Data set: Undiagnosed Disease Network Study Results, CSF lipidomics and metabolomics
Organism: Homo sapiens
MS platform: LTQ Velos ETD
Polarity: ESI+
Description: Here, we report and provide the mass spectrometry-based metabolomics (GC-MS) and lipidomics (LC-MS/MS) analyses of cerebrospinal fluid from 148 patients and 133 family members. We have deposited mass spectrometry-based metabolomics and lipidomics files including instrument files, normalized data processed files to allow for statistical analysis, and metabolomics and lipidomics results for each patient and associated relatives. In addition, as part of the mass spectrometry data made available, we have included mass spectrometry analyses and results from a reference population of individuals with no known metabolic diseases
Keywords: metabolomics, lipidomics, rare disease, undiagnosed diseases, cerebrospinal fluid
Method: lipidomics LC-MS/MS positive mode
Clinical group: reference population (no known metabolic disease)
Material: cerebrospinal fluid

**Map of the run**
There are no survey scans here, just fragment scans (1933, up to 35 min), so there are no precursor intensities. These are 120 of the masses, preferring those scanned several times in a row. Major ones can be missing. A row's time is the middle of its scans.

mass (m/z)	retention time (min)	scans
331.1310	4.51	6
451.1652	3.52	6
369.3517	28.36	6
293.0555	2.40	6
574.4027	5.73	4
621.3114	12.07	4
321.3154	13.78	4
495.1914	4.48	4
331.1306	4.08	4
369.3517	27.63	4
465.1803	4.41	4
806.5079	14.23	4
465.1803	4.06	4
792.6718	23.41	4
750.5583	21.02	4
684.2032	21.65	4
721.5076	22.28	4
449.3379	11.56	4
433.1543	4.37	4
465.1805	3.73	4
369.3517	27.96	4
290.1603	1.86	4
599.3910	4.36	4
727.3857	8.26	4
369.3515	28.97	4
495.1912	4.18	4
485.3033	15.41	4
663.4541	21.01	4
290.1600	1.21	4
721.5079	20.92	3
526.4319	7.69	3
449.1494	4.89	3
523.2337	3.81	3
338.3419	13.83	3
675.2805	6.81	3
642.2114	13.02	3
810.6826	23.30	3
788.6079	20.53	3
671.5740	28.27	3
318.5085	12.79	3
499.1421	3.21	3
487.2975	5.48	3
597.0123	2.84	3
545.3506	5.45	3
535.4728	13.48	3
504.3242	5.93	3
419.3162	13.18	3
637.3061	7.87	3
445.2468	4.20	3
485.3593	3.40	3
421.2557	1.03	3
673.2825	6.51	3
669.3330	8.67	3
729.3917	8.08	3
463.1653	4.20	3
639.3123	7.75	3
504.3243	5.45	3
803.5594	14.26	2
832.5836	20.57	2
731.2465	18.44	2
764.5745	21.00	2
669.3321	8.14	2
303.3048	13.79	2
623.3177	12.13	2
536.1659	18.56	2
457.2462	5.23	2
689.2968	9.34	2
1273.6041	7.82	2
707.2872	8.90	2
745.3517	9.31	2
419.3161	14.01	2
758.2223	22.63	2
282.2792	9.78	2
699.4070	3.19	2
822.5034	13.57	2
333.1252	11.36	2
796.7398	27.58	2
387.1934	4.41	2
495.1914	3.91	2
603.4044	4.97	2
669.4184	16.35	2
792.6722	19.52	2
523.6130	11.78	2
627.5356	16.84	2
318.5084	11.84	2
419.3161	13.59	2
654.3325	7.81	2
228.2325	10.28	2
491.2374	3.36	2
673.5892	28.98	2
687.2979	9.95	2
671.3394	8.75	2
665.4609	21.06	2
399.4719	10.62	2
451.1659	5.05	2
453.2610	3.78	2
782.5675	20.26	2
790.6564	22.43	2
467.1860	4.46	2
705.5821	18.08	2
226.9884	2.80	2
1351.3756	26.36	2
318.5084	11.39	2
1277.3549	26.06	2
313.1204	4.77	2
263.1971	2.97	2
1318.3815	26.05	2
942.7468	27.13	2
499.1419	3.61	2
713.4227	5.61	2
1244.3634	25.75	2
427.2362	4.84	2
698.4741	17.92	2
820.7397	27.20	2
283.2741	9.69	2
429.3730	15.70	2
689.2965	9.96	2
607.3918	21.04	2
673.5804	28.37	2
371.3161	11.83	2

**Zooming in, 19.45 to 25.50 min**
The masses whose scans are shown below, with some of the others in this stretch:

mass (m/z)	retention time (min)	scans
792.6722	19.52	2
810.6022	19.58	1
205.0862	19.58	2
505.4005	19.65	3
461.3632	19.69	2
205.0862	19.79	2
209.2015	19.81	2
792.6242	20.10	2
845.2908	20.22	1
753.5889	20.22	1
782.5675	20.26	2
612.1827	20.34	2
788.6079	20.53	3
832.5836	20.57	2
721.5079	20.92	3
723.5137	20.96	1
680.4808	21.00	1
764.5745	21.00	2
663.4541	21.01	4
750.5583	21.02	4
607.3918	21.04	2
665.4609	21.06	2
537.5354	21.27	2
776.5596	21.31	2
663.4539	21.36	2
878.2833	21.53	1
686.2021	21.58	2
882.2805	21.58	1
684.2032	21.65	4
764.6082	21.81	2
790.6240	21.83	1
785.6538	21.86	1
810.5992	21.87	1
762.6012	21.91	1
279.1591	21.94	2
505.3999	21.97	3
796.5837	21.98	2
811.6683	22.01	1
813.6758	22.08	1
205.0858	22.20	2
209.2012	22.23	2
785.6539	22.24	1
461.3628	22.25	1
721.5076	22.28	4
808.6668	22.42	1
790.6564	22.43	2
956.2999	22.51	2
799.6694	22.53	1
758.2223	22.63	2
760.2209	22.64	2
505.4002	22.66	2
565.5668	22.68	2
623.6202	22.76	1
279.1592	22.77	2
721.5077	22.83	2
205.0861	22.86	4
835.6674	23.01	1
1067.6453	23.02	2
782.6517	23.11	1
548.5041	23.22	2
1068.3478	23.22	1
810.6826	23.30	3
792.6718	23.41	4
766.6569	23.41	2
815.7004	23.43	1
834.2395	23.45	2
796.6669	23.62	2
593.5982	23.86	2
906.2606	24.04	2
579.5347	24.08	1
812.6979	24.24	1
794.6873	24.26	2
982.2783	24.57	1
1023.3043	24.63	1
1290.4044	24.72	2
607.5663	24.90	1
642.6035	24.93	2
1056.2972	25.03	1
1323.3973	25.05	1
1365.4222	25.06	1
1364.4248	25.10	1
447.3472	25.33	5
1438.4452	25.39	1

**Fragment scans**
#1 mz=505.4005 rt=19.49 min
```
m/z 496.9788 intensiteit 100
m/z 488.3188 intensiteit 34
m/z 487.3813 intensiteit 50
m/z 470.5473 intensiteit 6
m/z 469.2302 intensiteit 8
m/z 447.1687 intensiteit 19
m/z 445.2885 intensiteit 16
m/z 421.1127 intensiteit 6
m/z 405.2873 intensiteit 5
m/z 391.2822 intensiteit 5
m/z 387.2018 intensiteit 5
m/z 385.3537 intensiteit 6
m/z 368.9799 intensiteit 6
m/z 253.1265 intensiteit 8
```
Tentative composition C30H53N2O4+. A better scan would help confirm this. Some main peaks are unassigned, so the spectrum may be mixed.

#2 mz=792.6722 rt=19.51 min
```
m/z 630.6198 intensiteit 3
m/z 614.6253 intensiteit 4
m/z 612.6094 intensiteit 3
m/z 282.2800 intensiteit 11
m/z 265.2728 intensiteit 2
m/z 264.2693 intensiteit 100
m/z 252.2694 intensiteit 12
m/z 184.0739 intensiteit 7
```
Probably HexCer 42:2;O2, C48H91NO8, as [M+H-H2O]+.
Annotated peaks:
252.2694 C17H34N+
264.2693 C18H34N+
282.2800 C18H36NO+
614.6253 C42H80NO+ (C6H10O6 lost)

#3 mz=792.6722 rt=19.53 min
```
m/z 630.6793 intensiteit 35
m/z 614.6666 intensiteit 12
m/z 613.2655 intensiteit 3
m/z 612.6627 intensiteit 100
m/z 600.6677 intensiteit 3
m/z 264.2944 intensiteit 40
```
Composition C48H90NO7+; not identified further. A better scan would help confirm this.

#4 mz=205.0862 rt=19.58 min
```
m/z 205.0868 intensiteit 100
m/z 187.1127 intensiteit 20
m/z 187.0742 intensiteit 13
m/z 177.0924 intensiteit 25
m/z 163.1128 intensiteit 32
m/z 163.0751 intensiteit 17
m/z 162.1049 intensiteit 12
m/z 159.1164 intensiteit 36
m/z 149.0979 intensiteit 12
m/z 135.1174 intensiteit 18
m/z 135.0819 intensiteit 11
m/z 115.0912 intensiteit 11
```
Tentative composition C12H13O3+. A better scan would help confirm this.

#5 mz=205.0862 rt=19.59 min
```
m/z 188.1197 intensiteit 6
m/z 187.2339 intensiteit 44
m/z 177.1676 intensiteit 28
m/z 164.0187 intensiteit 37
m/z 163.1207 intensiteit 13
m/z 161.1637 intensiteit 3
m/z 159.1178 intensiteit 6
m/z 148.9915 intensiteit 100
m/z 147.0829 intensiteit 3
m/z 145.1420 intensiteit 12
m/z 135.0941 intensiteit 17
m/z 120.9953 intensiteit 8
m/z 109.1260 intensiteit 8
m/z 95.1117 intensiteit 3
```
Tentative composition C12H13O3+. A better scan would help confirm this. Some main peaks are unassigned, so the spectrum may be mixed.

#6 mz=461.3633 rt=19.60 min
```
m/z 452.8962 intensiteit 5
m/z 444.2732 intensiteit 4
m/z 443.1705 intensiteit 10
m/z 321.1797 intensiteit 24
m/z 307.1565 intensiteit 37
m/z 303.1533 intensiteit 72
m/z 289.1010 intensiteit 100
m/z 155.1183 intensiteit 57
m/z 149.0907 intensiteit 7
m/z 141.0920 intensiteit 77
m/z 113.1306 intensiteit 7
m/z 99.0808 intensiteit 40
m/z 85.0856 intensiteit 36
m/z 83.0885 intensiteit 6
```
Tentative composition C29H49O4+. A better scan would help confirm this. Some main peaks are unassigned, so the spectrum may be mixed.

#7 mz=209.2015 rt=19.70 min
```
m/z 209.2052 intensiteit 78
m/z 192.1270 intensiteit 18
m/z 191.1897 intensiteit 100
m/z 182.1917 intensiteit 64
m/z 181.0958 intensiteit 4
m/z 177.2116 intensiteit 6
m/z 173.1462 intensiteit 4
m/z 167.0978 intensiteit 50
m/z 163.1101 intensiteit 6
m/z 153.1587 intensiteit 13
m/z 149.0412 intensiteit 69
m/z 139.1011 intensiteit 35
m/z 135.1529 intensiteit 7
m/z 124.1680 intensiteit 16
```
Composition C13H25N2+; not identified further. A better scan would help confirm this.

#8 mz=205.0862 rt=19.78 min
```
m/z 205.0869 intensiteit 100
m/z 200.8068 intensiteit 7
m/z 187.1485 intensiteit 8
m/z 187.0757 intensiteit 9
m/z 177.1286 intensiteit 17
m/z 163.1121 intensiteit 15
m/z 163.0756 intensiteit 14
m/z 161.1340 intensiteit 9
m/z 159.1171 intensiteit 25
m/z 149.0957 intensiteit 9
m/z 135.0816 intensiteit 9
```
Composition C12H13O3+; not identified further. A better scan would help confirm this.

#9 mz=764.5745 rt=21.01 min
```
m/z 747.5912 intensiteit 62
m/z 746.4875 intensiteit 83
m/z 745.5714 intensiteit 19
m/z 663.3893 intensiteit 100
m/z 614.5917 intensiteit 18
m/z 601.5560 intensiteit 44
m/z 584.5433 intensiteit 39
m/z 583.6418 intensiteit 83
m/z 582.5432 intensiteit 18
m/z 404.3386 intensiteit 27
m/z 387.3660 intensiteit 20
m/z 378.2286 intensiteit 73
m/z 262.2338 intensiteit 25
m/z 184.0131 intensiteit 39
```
Unassigned.

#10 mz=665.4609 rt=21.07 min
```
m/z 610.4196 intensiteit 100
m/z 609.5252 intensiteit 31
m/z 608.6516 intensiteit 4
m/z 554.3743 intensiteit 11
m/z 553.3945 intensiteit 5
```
Composition C42H64O4P+; not identified further. What was isolated is the M+2 isotope of that ion.

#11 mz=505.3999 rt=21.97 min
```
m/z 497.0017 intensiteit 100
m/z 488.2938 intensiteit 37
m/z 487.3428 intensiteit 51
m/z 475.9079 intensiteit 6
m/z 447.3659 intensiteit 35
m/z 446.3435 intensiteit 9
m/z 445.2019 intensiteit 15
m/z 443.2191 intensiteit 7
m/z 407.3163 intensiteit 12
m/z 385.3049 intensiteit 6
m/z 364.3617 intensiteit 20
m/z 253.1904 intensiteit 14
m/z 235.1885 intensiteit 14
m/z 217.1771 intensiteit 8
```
Tentative composition C30H53N2O4+. A better scan would help confirm this.

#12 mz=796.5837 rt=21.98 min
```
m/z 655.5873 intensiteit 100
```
Composition C45H83NO8P+; not identified further. A better scan would help confirm this.

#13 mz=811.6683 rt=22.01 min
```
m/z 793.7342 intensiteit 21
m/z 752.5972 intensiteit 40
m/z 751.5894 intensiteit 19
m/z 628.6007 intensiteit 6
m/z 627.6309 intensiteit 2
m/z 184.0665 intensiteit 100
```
Tentative composition C47H92N2O6P+. A better scan would help confirm this.

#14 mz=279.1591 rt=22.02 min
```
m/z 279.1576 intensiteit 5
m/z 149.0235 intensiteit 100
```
C16H23O4+; most likely C16H22O4 as [M+H]+. No structure assigned.
Annotated peaks:
149.0235 C8H5O3+ (C8H18O lost)
279.1576 C16H23O4+ precursor

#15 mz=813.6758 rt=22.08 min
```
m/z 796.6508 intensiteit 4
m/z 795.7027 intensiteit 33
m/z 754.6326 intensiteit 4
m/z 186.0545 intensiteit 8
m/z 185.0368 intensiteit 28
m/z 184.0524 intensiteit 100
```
Tentatively the lipid SM 42:3;O2 (C47H91N2O6P, [M+H]+). What was isolated is the M+2 isotope of that ion.

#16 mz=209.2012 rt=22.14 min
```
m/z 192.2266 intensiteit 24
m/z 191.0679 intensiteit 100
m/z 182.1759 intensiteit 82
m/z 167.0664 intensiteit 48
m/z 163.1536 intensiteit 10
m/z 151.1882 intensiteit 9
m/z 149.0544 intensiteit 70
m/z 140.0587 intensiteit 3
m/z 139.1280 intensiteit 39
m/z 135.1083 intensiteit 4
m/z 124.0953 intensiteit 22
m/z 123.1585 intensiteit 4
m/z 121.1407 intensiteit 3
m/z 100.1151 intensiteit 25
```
Composition C13H25N2+; not identified further. A better scan would help confirm this.

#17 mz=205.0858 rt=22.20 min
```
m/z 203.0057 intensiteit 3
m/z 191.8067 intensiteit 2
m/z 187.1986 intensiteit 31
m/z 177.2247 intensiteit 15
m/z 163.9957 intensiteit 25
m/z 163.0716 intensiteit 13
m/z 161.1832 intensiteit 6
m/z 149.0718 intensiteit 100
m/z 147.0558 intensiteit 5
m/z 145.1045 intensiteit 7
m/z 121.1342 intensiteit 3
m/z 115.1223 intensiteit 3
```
Tentative composition C12H13O3+. A better scan would help confirm this. Some main peaks are unassigned, so the spectrum may be mixed.

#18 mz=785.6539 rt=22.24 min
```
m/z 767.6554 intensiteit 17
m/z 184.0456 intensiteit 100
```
Tentative composition C45H90N2O6P+. Some main peaks are unassigned, so the spectrum may be mixed.

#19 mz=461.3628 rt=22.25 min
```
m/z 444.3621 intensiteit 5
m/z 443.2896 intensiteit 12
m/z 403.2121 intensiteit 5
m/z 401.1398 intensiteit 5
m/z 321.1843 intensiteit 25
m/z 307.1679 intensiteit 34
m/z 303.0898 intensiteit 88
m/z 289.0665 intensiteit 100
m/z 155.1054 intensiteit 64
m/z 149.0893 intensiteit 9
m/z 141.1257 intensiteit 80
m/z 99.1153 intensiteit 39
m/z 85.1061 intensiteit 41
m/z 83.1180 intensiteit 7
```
Tentative composition C29H49O4+. A better scan would help confirm this. Some main peaks are unassigned, so the spectrum may be mixed.

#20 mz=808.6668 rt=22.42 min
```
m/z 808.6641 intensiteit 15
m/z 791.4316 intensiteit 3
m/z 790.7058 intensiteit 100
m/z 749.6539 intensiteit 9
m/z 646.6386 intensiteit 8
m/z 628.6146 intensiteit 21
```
Composition C48H90NO8+; not identified further. A better scan would help confirm this. Some main peaks are unassigned, so the spectrum may be mixed.

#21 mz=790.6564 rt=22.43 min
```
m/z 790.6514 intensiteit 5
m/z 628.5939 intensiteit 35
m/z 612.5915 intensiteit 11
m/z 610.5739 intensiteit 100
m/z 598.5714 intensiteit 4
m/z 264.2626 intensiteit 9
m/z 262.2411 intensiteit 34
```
Composition C48H88NO7+; not identified further. A better scan would help confirm this.

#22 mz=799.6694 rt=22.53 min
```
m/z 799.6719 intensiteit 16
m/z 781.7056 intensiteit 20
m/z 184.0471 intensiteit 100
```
Tentative composition C46H92N2O6P+. A better scan would help confirm this.

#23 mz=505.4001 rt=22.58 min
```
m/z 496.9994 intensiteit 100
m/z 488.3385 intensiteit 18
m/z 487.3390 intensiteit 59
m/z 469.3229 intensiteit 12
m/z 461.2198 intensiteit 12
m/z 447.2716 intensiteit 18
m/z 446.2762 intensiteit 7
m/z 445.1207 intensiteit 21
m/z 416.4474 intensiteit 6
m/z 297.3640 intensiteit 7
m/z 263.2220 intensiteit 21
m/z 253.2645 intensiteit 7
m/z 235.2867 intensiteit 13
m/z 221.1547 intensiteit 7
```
Tentative composition C30H53N2O4+. A better scan would help confirm this.

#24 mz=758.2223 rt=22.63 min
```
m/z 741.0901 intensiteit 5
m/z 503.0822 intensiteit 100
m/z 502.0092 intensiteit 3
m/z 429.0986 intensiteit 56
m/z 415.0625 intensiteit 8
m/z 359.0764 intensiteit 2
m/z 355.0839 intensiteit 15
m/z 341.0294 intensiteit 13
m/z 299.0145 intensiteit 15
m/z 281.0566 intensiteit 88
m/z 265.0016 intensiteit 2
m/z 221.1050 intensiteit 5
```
Likely siloxane background ion. A better scan would help confirm this.

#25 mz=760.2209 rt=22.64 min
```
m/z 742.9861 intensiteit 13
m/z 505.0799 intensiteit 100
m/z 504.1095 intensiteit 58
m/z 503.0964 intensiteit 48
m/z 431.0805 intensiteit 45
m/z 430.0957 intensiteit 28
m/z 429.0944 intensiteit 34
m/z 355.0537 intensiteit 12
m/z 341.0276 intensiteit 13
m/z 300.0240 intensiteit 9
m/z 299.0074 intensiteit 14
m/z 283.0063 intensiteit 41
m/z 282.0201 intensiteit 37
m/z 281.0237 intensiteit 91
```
Likely siloxane background ion. A better scan would help confirm this.

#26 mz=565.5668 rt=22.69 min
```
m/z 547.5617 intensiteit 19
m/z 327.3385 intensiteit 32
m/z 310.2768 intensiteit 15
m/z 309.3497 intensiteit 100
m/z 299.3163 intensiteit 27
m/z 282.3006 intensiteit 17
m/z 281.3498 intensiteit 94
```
Composition C36H73N2O2+; not identified further. A better scan would help confirm this.

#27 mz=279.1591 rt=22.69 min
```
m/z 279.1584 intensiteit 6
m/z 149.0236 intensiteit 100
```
C16H23O4+; most likely C16H22O4 as [M+H]+. No structure assigned.
Annotated peaks:
149.0236 C8H5O3+ (C8H18O lost)
279.1584 C16H23O4+ precursor

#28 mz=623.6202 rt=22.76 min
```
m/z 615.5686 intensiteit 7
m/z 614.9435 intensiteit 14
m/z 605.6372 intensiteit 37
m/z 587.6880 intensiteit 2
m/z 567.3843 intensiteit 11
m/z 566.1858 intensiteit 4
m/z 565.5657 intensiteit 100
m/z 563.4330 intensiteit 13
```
Likely inorganic or metal-containing ion. A better scan would help confirm this.

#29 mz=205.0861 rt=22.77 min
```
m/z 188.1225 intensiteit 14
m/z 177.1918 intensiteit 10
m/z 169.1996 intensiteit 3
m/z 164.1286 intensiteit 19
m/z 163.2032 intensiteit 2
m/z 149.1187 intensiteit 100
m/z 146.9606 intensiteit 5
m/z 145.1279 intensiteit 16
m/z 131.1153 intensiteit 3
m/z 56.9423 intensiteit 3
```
Composition C12H13O3+; not identified further. A better scan would help confirm this. Some main peaks are unassigned, so the spectrum may be mixed.

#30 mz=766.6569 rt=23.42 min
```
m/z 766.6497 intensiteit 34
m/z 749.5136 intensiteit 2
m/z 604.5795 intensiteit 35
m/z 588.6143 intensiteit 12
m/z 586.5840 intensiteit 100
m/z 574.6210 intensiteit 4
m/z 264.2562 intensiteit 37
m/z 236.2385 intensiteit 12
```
Composition C46H88NO7+; not identified further. A better scan would help confirm this.

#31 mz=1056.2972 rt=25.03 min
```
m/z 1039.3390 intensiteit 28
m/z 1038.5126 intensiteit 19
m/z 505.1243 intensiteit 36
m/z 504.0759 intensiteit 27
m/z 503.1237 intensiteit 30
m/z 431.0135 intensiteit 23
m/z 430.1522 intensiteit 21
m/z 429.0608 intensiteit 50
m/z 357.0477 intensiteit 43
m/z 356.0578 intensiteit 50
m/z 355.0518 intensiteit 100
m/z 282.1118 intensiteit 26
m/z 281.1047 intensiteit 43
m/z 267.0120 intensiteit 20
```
Likely siloxane background ion. A better scan would help confirm this.

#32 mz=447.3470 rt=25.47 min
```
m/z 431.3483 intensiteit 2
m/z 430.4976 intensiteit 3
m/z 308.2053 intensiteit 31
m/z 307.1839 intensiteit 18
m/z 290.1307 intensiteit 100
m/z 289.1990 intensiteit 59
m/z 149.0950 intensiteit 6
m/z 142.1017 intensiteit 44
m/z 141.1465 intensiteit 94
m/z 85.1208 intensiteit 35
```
Tentative composition C28H47O4+. Some main peaks are unassigned, so the spectrum may be mixed.

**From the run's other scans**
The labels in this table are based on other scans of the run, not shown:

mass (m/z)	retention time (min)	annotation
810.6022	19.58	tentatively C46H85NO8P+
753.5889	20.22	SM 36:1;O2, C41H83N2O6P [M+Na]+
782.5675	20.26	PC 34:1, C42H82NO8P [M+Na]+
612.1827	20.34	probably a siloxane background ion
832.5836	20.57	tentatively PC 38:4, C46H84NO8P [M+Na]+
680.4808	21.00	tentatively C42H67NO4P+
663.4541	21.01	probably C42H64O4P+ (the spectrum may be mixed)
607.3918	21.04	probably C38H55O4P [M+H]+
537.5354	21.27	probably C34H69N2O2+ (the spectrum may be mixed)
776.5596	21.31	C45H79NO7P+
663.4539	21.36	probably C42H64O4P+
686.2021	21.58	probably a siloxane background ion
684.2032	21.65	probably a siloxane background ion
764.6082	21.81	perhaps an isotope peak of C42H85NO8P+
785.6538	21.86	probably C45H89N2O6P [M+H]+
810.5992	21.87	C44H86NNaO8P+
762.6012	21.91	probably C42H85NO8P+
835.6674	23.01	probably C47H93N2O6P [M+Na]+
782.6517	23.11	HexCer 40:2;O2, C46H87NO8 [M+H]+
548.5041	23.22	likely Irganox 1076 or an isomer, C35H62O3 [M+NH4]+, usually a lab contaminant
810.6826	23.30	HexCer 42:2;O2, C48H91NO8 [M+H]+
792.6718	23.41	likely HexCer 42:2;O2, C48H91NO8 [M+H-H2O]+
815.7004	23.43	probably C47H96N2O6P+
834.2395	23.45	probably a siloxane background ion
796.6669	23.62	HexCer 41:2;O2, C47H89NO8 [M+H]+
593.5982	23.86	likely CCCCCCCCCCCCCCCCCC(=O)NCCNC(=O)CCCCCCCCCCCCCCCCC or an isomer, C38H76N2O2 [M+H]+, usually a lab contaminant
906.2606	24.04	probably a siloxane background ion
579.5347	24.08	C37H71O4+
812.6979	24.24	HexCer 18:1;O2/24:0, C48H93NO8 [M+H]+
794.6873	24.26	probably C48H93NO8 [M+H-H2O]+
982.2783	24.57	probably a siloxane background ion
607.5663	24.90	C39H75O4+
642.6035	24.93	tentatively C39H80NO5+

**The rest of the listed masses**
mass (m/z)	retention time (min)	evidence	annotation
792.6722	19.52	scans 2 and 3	likely HexCer 42:2;O2, C48H91NO8 [M+H-H2O]+
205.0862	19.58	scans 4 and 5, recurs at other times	tentatively C12H13O3+ (perhaps background, or a peak's tail)
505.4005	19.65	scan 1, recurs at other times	tentatively C30H53N2O4+ (the spectrum may be mixed) (perhaps background, or a peak's tail)
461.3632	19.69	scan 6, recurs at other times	tentatively C29H49O4+ (the spectrum may be mixed) (perhaps background, or a peak's tail)
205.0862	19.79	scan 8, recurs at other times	probably C12H13O3+ (perhaps background, or a peak's tail)
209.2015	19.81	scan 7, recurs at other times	probably C13H25N2+ (perhaps background, or a peak's tail)
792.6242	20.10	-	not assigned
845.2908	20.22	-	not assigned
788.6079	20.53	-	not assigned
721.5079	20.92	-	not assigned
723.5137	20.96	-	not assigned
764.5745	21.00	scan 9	not assigned
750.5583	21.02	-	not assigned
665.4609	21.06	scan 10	perhaps an isotope peak of C42H64O4P+
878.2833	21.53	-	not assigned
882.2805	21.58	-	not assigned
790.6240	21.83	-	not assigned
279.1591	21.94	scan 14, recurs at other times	probably C16H22O4 [M+H]+ (perhaps background, or a peak's tail)
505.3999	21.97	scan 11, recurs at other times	tentatively C30H53N2O4+ (perhaps background, or a peak's tail)
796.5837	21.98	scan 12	probably C45H83NO8P+
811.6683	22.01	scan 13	tentatively C47H92N2O6P+
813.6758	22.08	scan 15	perhaps an isotope peak of C47H92N2O6P+
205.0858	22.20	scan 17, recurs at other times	tentatively C12H13O3+ (the spectrum may be mixed) (perhaps background, or a peak's tail)
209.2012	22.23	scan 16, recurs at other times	probably C13H25N2+ (perhaps background, or a peak's tail)
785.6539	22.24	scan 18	tentatively C45H90N2O6P+ (the spectrum may be mixed)
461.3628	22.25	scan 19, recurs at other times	tentatively C29H49O4+ (the spectrum may be mixed) (perhaps background, or a peak's tail)
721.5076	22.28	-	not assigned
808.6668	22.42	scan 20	probably C48H90NO8+ (the spectrum may be mixed)
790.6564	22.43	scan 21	probably C48H88NO7+
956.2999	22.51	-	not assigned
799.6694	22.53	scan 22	tentatively C46H92N2O6P+
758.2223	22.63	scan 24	probably a siloxane background ion
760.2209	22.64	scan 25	probably a siloxane background ion
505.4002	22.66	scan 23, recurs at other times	tentatively C30H53N2O4+ (perhaps background, or a peak's tail)
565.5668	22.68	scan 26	probably C36H73N2O2+
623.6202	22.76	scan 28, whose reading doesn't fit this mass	not assigned
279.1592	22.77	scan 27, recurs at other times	probably C16H22O4 [M+H]+ (perhaps background, or a peak's tail)
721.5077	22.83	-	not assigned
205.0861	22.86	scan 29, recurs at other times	probably C12H13O3+ (the spectrum may be mixed) (perhaps background, or a peak's tail)
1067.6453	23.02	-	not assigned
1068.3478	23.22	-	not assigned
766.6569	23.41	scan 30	probably C46H88NO7+
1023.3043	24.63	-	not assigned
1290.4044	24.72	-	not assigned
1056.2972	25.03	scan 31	probably a siloxane background ion
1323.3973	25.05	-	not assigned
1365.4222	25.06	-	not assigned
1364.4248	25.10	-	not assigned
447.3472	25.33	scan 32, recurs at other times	tentatively C28H47O4+ (the spectrum may be mixed) (perhaps background, or a peak's tail)
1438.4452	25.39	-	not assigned